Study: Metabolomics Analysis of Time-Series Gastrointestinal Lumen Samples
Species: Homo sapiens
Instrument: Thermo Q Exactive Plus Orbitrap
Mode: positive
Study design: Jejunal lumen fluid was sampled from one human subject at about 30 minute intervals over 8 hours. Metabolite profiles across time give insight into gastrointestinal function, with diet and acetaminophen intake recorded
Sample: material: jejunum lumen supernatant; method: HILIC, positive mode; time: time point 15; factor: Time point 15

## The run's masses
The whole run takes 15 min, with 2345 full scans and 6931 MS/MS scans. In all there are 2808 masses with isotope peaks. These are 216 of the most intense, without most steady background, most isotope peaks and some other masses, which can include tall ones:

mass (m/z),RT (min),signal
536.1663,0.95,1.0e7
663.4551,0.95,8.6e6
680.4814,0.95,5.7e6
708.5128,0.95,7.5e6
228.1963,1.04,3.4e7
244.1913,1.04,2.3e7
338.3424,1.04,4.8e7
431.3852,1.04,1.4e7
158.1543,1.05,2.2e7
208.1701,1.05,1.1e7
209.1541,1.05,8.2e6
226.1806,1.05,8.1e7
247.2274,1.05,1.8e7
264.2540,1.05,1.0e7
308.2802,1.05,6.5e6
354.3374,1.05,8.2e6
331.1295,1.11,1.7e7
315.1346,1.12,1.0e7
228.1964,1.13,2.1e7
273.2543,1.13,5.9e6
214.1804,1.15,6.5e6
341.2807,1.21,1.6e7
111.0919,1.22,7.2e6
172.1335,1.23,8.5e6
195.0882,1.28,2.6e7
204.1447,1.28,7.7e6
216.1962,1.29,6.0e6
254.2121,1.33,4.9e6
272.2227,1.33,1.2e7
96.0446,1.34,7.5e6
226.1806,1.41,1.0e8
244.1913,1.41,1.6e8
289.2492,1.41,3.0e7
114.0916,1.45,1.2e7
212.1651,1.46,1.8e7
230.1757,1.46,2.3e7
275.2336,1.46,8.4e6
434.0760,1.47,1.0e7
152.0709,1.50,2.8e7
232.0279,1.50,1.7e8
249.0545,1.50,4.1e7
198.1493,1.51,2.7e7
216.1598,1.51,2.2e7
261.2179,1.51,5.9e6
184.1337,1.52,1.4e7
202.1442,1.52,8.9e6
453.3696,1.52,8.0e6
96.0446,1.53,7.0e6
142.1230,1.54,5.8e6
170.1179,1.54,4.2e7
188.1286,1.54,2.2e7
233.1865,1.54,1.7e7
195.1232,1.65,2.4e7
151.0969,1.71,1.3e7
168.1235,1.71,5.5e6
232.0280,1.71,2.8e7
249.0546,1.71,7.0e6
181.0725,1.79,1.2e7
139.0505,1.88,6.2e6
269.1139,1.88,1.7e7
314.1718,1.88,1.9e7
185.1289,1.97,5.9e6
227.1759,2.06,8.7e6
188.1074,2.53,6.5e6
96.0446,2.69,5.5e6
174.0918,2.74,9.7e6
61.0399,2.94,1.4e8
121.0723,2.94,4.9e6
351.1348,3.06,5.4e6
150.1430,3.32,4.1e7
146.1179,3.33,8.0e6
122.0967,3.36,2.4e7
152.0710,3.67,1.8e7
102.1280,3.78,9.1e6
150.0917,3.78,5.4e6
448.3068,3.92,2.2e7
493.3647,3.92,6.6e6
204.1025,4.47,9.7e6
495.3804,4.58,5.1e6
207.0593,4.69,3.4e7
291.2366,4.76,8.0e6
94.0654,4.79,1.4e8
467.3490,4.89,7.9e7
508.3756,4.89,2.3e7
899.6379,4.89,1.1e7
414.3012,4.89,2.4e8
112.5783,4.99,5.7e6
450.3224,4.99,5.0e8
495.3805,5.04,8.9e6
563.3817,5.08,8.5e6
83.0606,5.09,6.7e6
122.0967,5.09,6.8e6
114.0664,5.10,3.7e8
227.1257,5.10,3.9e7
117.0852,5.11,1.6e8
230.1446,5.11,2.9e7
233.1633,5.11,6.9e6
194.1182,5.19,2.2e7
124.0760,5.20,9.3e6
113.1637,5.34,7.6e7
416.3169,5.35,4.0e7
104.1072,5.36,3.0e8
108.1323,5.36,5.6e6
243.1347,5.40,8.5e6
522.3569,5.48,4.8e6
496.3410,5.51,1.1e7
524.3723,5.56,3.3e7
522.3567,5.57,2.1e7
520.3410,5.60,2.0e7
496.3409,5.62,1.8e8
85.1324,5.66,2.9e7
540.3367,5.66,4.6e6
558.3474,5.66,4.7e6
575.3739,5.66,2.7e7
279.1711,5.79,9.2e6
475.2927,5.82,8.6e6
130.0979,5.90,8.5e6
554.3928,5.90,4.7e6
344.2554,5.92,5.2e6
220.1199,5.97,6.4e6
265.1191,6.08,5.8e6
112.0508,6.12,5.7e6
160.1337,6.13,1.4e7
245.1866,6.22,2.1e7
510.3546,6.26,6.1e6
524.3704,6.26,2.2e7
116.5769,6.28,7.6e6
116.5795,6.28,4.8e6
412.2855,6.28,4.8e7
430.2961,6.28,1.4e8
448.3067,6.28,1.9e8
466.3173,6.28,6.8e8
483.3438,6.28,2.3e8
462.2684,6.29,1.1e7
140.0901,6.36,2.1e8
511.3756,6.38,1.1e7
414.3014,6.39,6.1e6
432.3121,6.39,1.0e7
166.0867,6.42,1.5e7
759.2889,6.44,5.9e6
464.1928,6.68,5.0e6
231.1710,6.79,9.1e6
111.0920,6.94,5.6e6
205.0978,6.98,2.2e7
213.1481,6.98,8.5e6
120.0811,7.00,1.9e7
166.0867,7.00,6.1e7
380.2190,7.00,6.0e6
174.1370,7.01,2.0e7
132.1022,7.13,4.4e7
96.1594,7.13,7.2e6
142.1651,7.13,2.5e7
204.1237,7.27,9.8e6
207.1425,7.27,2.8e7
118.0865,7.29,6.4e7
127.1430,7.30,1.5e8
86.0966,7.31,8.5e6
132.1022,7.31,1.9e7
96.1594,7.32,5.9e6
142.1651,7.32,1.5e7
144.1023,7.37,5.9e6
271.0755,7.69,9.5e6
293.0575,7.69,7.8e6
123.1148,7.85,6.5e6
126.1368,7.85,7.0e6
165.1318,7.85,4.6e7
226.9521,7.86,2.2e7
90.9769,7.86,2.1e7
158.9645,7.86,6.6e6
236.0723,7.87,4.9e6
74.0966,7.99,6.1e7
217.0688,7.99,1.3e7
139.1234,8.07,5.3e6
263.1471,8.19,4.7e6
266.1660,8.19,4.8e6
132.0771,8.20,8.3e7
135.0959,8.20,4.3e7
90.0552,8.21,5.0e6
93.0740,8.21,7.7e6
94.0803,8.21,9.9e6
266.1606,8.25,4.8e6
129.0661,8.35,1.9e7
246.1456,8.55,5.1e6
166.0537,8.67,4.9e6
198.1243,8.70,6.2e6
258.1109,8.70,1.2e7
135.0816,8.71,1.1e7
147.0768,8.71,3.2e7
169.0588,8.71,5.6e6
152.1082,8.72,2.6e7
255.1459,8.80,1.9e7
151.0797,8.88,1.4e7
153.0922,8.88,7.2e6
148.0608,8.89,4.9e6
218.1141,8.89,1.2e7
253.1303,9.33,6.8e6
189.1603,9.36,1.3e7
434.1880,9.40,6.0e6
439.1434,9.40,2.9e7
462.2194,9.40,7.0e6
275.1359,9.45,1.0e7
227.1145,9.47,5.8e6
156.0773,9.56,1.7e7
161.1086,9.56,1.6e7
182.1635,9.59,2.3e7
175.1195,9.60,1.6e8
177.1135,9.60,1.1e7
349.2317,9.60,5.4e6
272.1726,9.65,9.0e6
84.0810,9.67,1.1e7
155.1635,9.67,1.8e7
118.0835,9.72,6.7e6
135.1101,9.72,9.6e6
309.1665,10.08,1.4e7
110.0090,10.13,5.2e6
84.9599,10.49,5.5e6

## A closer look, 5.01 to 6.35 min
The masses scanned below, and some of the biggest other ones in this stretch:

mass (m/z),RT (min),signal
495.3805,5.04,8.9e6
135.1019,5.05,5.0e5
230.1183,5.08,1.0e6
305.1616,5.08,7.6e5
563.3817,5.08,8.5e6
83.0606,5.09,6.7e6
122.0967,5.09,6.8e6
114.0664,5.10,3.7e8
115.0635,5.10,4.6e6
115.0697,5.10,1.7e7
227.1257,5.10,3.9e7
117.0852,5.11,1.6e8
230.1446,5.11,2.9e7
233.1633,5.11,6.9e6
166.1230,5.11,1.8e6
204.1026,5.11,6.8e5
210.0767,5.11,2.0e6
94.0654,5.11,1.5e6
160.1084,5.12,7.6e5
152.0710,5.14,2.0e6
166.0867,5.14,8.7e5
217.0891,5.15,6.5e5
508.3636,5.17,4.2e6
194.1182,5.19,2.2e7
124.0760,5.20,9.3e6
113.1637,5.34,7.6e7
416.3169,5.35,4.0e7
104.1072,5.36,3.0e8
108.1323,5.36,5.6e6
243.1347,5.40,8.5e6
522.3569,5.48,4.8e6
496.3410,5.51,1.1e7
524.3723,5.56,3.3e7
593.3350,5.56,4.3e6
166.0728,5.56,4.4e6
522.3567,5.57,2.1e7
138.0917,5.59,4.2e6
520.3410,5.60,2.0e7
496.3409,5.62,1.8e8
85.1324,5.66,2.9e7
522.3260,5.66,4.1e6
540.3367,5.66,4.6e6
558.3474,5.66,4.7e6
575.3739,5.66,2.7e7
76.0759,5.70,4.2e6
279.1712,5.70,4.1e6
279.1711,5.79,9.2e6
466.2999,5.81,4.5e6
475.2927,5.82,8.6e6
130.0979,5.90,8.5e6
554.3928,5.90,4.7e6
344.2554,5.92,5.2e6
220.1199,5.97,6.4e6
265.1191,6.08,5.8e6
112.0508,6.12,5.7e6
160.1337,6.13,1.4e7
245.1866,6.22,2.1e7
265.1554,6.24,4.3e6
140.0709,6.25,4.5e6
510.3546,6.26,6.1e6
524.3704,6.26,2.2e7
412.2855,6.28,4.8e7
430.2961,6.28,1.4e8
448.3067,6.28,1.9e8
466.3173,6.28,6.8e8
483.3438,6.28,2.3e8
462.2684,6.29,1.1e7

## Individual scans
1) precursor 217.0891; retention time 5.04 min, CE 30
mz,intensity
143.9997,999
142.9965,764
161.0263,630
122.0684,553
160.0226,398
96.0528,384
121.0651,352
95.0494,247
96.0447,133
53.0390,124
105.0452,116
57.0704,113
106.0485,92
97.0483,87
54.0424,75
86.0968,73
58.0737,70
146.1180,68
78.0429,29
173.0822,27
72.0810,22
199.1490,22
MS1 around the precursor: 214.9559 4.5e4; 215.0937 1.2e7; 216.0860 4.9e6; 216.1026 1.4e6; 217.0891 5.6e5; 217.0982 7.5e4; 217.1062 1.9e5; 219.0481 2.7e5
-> Reads as magnesium adduct ion (MgC4H16N3O4Na+).

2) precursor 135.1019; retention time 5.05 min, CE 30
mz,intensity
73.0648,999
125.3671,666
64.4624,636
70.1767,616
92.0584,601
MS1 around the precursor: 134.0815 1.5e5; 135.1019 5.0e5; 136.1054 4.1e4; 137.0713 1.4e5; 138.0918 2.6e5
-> Ion formula C6H15O3+; adduct and structure open. A better scan would help confirm this. Much of the strong signal is not assigned to this ion.

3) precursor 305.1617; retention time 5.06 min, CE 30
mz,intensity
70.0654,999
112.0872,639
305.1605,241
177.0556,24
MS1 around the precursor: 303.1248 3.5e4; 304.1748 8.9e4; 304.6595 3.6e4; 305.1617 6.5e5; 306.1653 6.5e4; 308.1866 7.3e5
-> Tentative composition C15H21N4O3+.
Peak assignments:
70.0654 C4H8N+
112.0872 C5H10N3+
305.1605 C15H21N4O3+ precursor
Candidates for C15H20N4O3 [M+H]+, with the chance of each:
COc1cc(C=CC(=O)NC2CCCN2C(=N)N)ccc1O (in silico) (13%)
not listed (87%)

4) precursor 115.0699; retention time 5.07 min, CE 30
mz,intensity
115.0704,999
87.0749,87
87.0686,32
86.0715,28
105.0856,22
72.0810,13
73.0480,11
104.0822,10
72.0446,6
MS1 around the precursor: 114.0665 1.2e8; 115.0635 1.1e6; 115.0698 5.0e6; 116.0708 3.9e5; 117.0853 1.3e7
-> Losses from the precursor: CO to 87.0749.

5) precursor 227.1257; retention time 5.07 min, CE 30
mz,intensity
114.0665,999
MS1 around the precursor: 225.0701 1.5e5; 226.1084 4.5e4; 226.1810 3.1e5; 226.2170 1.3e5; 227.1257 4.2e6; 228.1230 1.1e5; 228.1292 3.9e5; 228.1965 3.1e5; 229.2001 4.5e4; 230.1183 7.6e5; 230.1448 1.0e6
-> Ion formula C8H15N6O2+; adduct and structure open. A better scan would help confirm this.
Peak assignments:
114.0665 C4H8N3O+

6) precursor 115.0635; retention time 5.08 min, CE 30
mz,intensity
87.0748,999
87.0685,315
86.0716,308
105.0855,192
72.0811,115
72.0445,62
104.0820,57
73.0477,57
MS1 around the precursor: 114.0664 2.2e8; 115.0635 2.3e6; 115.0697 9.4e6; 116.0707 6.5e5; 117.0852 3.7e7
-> Losses from the precursor: CO to 87.0685. By mass alone: 72.0445 C3H6NO+. The spectrum may be mixed.

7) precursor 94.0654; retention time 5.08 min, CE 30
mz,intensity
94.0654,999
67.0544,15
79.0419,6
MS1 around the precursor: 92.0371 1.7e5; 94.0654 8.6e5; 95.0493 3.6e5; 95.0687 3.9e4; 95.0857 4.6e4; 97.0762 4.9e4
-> C6H8N+; most likely C6H7N as [M+H]+. No structure assigned.
Peak assignments:
67.0544 C5H7+ loss of HCN
79.0419 C5H5N+•
94.0654 C6H8N+ precursor
Candidates for C6H7N [M+H]+, with the chance of each:
2-Methylpyridine, Cc1ccccn1 (34%)
4-Methylpyridine, Cc1ccncc1 (26%)
3-Methylpyridine, Cc1cccnc1 (22%)
3-ethylidenepyrrole, CC=C1C=CN=C1 (5%)
not listed (13%)

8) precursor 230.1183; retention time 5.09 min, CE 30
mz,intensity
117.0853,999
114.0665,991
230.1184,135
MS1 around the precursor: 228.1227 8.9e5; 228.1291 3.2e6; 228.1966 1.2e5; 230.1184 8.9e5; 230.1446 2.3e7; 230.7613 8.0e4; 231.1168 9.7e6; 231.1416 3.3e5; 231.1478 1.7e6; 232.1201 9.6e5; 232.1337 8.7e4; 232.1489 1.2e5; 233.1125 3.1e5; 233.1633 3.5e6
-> Tentative composition C14H16NO2+. A better scan would help confirm this. The spectrum may be mixed.

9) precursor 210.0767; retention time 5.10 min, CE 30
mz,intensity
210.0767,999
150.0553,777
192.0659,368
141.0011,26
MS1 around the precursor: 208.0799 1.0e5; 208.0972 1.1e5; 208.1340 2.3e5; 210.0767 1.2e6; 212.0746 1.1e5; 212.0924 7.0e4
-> Tentative composition C10H12NO4+.
Peak assignments:
150.0553 C8H8NO2+ loss of C2H4O2
192.0659 C10H10NO3+ loss of H2O
210.0767 C10H12NO4+ precursor

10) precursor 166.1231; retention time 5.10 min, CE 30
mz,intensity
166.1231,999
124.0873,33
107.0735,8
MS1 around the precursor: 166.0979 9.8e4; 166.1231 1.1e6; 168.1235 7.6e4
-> Tentative composition C10H16NO+. A better scan would help confirm this.

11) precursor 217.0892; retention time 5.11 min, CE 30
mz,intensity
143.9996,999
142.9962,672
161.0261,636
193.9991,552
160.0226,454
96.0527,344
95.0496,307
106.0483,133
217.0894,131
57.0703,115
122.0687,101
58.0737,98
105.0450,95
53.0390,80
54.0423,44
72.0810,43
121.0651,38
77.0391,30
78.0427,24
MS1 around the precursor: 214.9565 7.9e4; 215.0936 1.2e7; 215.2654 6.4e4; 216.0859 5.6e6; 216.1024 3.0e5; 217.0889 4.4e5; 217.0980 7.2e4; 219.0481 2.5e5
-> Reads as magnesium adduct ion (MgC4H16N3O4Na+).

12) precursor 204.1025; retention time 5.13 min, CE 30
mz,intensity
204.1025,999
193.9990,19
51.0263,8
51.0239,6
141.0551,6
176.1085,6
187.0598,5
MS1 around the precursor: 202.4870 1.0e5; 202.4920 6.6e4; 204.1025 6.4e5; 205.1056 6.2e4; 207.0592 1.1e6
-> Tentative composition C12H14NO2+. A better scan would help confirm this.

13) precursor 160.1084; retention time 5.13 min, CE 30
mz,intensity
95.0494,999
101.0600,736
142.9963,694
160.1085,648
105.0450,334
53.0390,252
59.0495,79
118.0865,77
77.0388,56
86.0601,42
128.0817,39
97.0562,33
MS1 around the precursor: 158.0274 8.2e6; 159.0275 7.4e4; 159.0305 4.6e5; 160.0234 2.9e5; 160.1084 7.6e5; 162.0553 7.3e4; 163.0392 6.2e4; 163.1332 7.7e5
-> C6H14N3O2+; most likely C6H13N3O2 as [M+H]+. No structure assigned.

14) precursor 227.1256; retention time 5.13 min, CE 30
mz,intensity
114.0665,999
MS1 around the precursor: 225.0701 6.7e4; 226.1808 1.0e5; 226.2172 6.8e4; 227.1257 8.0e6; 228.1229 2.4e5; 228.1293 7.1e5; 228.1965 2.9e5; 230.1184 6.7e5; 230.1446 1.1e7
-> Ion formula C8H15N6O2+; adduct and structure open. A better scan would help confirm this.
Peak assignments:
114.0665 C4H8N3O+

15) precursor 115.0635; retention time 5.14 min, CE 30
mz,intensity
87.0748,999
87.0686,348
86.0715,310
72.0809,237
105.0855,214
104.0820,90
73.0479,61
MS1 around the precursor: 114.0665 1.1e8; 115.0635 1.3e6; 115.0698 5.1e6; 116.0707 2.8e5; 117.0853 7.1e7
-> Losses from the precursor: CO to 87.0686. The spectrum may be mixed.

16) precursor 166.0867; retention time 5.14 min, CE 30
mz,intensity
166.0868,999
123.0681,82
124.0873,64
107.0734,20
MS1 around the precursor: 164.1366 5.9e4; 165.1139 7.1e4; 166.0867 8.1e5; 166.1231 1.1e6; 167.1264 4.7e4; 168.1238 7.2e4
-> C9H12NO2+; most likely C9H11NO2 as [M+H]+. No structure assigned. The spectrum may be mixed.
Peak assignments:
107.0734 C7H9N+•
123.0681 C7H9NO+•
166.0868 C9H12NO2+ precursor

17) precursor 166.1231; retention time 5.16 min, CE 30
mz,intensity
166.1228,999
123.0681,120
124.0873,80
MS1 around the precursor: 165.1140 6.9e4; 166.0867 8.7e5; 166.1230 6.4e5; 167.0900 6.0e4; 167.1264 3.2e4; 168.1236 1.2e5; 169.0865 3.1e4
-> Tentative composition C10H16NO+. Likely class: Pyridines and derivatives. The spectrum may be mixed.
Peak assignments:
123.0681 C7H9NO+•
166.1228 C10H16NO+ precursor

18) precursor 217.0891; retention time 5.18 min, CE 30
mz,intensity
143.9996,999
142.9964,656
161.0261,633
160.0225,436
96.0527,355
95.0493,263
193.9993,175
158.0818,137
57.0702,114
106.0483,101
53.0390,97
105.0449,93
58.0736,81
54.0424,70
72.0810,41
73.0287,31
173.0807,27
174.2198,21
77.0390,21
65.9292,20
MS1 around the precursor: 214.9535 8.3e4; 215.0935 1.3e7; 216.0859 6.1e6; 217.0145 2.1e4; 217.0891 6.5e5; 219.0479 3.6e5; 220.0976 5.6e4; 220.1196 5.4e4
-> Reads as magnesium adduct ion (MgC4H16N3O4Na+).

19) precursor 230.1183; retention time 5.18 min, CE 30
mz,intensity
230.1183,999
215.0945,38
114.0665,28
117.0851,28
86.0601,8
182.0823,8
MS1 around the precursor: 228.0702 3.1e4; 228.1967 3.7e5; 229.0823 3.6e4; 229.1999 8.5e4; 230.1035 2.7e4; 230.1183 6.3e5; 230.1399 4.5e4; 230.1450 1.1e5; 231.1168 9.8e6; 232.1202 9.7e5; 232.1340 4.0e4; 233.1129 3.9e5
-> Tentative composition C14H16NO2+. A better scan would help confirm this.

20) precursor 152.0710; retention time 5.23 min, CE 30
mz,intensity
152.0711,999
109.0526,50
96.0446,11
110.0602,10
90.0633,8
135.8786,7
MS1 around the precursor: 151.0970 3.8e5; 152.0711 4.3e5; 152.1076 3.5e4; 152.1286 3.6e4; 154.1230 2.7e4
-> C8H10NO2+; most likely C8H9NO2 as [M+H]+. No structure assigned.
Peak assignments:
96.0446 C5H6NO+ loss of C3H4O
109.0526 C6H7NO+•
110.0602 C6H8NO+ loss of C2H2O
152.0711 C8H10NO2+ precursor

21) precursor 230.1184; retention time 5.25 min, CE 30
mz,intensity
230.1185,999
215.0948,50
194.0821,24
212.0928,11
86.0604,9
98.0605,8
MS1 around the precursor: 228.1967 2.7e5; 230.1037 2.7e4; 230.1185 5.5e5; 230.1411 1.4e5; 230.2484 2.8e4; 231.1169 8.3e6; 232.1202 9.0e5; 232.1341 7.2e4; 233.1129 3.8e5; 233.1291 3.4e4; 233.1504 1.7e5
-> C14H16NO2+; most likely C14H15NO2 as [M+H]+. No structure assigned.
Peak assignments:
86.0604 C4H8NO+
98.0605 C5H8NO+
215.0948 C13H13NO2+•
230.1185 C14H16NO2+ precursor
Candidates for C14H15NO2 [M+H]+, with the chance of each:
6-methoxy-2,4-dimethyl-2,3-dihydrofuro[3,2-c]quinoline, COc1cccc2c3c(c(C)nc12)CC(C)O3 (12%)
5-methoxy-2,3,4,10-tetrahydro-1H-acridin-9-one, COc1cccc2c(=O)c3c([nH]c12)CCCC3 (8%)
8-methoxy-2,4-dimethyl-2H,3H-furo[3,2-c]quinolin-5-ium, COc1ccc2nc(C)c3c(c2c1)OC(C)C3 (3%)
not listed (77%)

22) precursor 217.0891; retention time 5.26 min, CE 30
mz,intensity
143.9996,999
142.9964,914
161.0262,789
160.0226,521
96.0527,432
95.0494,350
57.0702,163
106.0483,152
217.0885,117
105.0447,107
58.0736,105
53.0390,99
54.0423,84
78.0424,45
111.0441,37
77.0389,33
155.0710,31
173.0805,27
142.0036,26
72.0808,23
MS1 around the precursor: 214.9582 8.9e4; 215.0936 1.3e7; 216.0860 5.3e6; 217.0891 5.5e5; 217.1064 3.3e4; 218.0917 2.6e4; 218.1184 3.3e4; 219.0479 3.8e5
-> Reads as magnesium adduct ion (MgC4H16N3O4Na+).

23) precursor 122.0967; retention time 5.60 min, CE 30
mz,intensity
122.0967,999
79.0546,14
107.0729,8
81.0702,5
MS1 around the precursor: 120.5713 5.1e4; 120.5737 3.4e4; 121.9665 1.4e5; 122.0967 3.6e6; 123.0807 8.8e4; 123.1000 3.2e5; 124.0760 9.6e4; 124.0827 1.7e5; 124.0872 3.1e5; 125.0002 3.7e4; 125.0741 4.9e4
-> Ion formula C8H12N+; adduct and structure open.
Peak assignments:
79.0546 C6H7+ loss of C2H5N
81.0702 C6H9+ loss of C2H3N
107.0729 C7H9N+•
122.0967 C8H12N+ precursor

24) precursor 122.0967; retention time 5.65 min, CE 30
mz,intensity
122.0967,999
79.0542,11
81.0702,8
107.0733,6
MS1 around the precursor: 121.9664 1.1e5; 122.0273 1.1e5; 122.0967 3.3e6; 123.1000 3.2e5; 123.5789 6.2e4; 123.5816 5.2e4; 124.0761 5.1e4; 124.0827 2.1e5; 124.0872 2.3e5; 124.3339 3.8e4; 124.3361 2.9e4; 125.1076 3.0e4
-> Ion formula C8H12N+; adduct and structure open.
Peak assignments:
79.0542 C6H7+ loss of C2H5N
81.0702 C6H9+ loss of C2H3N
107.0733 C7H9N+•
122.0967 C8H12N+ precursor

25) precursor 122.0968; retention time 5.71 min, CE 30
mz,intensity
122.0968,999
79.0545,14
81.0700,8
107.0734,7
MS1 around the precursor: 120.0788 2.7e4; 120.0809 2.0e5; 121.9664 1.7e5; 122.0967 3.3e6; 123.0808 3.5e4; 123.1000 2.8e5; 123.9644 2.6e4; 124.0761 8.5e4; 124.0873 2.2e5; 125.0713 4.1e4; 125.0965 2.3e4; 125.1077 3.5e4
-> Ion formula C8H12N+; adduct and structure open.
Peak assignments:
79.0545 C6H7+ loss of C2H5N
81.0700 C6H9+ loss of C2H3N
107.0734 C7H9N+•
122.0968 C8H12N+ precursor

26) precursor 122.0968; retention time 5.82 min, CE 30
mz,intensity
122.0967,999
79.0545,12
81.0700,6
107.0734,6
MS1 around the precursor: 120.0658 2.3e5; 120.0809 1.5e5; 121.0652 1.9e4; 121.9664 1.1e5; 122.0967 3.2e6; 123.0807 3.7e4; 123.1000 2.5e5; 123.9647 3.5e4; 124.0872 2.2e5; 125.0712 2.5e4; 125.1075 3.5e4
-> Ion formula C8H12N+; adduct and structure open.
Peak assignments:
79.0545 C6H7+ loss of C2H5N
81.0700 C6H9+ loss of C2H3N
107.0734 C7H9N+•
122.0967 C8H12N+ precursor

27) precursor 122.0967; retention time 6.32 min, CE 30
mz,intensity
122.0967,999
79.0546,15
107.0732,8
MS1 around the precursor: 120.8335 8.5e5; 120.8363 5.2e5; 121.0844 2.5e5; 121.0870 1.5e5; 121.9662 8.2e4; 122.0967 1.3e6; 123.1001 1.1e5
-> C8H12N+; most likely C8H11N as [M+H]+. No structure assigned. A better scan would help confirm this.
Peak assignments:
79.0546 C6H7+ loss of C2H5N
107.0732 C7H9N+•
122.0967 C8H12N+ precursor
Candidates for C8H11N [M+H]+, with the chance of each:
2,4,6-Trimethylpyridine, Cc1cc(C)nc(C)c1 (33%)
2,6-Xylidine, Cc1cccc(C)c1N (6%)
not listed (61%)

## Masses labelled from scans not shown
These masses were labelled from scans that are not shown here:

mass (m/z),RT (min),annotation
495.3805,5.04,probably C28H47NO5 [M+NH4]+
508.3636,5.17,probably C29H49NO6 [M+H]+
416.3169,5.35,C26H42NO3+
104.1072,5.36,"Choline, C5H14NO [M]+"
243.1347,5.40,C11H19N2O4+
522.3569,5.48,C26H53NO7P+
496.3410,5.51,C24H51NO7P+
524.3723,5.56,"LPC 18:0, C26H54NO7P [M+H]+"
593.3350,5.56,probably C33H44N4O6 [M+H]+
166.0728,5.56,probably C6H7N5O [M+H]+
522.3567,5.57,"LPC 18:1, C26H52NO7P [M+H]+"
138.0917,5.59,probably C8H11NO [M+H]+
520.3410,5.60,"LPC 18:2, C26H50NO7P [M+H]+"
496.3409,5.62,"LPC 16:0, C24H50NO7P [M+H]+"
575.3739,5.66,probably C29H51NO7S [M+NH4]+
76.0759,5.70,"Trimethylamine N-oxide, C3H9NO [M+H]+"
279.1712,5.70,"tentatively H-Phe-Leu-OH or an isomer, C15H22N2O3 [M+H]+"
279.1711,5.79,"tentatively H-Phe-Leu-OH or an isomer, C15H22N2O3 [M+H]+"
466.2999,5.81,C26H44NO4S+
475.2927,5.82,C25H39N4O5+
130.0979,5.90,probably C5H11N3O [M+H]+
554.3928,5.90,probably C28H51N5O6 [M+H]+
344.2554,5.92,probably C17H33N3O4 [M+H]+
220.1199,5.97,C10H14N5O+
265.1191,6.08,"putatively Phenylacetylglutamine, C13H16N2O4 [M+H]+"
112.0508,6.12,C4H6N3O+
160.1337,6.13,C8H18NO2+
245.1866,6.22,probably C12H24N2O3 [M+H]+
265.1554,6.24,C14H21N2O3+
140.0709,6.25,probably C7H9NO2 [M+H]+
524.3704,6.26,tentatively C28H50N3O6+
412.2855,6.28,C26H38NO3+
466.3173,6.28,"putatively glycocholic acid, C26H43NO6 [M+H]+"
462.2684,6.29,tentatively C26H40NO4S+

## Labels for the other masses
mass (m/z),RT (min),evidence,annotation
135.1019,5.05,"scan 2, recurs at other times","probably C6H15O3+ (the spectrum may be mixed) (perhaps background, or a peak's tail)"
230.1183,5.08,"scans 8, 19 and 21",probably C14H15NO2 [M+H]+
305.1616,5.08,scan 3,tentatively C15H21N4O3+
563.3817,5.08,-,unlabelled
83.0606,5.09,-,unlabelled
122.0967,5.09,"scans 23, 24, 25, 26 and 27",probably C8H11N [M+H]+
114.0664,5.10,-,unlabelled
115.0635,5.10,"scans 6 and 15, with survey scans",probably an isotope peak of 114.0664
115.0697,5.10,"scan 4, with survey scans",probably an isotope peak of 114.0664
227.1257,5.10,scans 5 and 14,probably C8H15N6O2+
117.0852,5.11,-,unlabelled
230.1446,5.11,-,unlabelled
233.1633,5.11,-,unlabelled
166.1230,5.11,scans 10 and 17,tentatively C10H16NO+
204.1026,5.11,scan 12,tentatively C12H14NO2+
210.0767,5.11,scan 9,tentatively C10H12NO4+
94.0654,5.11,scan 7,probably C6H7N [M+H]+
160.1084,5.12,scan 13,probably C6H13N3O2 [M+H]+
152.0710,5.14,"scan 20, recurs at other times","probably C8H9NO2 [M+H]+ (perhaps background, or a peak's tail)"
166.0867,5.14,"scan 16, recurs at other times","probably C9H11NO2 [M+H]+ (the spectrum may be mixed) (perhaps background, or a peak's tail)"
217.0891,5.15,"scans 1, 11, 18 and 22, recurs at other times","probably a magnesium adduct ion (perhaps background, or a peak's tail)"
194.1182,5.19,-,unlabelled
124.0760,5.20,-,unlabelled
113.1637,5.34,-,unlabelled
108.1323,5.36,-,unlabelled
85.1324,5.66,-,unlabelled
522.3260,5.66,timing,probably [M+H-2H2O]+ of the molecule that gives 575.3739 (C29H51NO7S)
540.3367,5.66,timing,probably [M+H-H2O]+ of the molecule that gives 575.3739 (C29H51NO7S)
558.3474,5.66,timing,probably [M+H]+ of the molecule that gives 575.3739 (C29H51NO7S)
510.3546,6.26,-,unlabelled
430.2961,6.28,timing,probably [M+H-2H2O]+ of the molecule that gives 466.3173 (putatively glycocholic acid)
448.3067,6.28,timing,probably [M+H-H2O]+ of the molecule that gives 466.3173 (putatively glycocholic acid)
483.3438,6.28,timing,probably [M+NH4]+ of the molecule that gives 466.3173 (putatively glycocholic acid)

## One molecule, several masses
- At 5.66 min, 4 masses probably come from one molecule, C29H51NO7S: 575.3739 [M+NH4]+, 558.3474 [M+H]+, 540.3367 [M+H-H2O]+ and 522.3260 [M+H-2H2O]+.
- At 6.28 min, 4 masses probably come from one molecule, putatively glycocholic acid (C26H43NO6): 466.3173 [M+H]+, 483.3438 [M+NH4]+, 448.3067 [M+H-H2O]+ and 430.2961 [M+H-2H2O]+.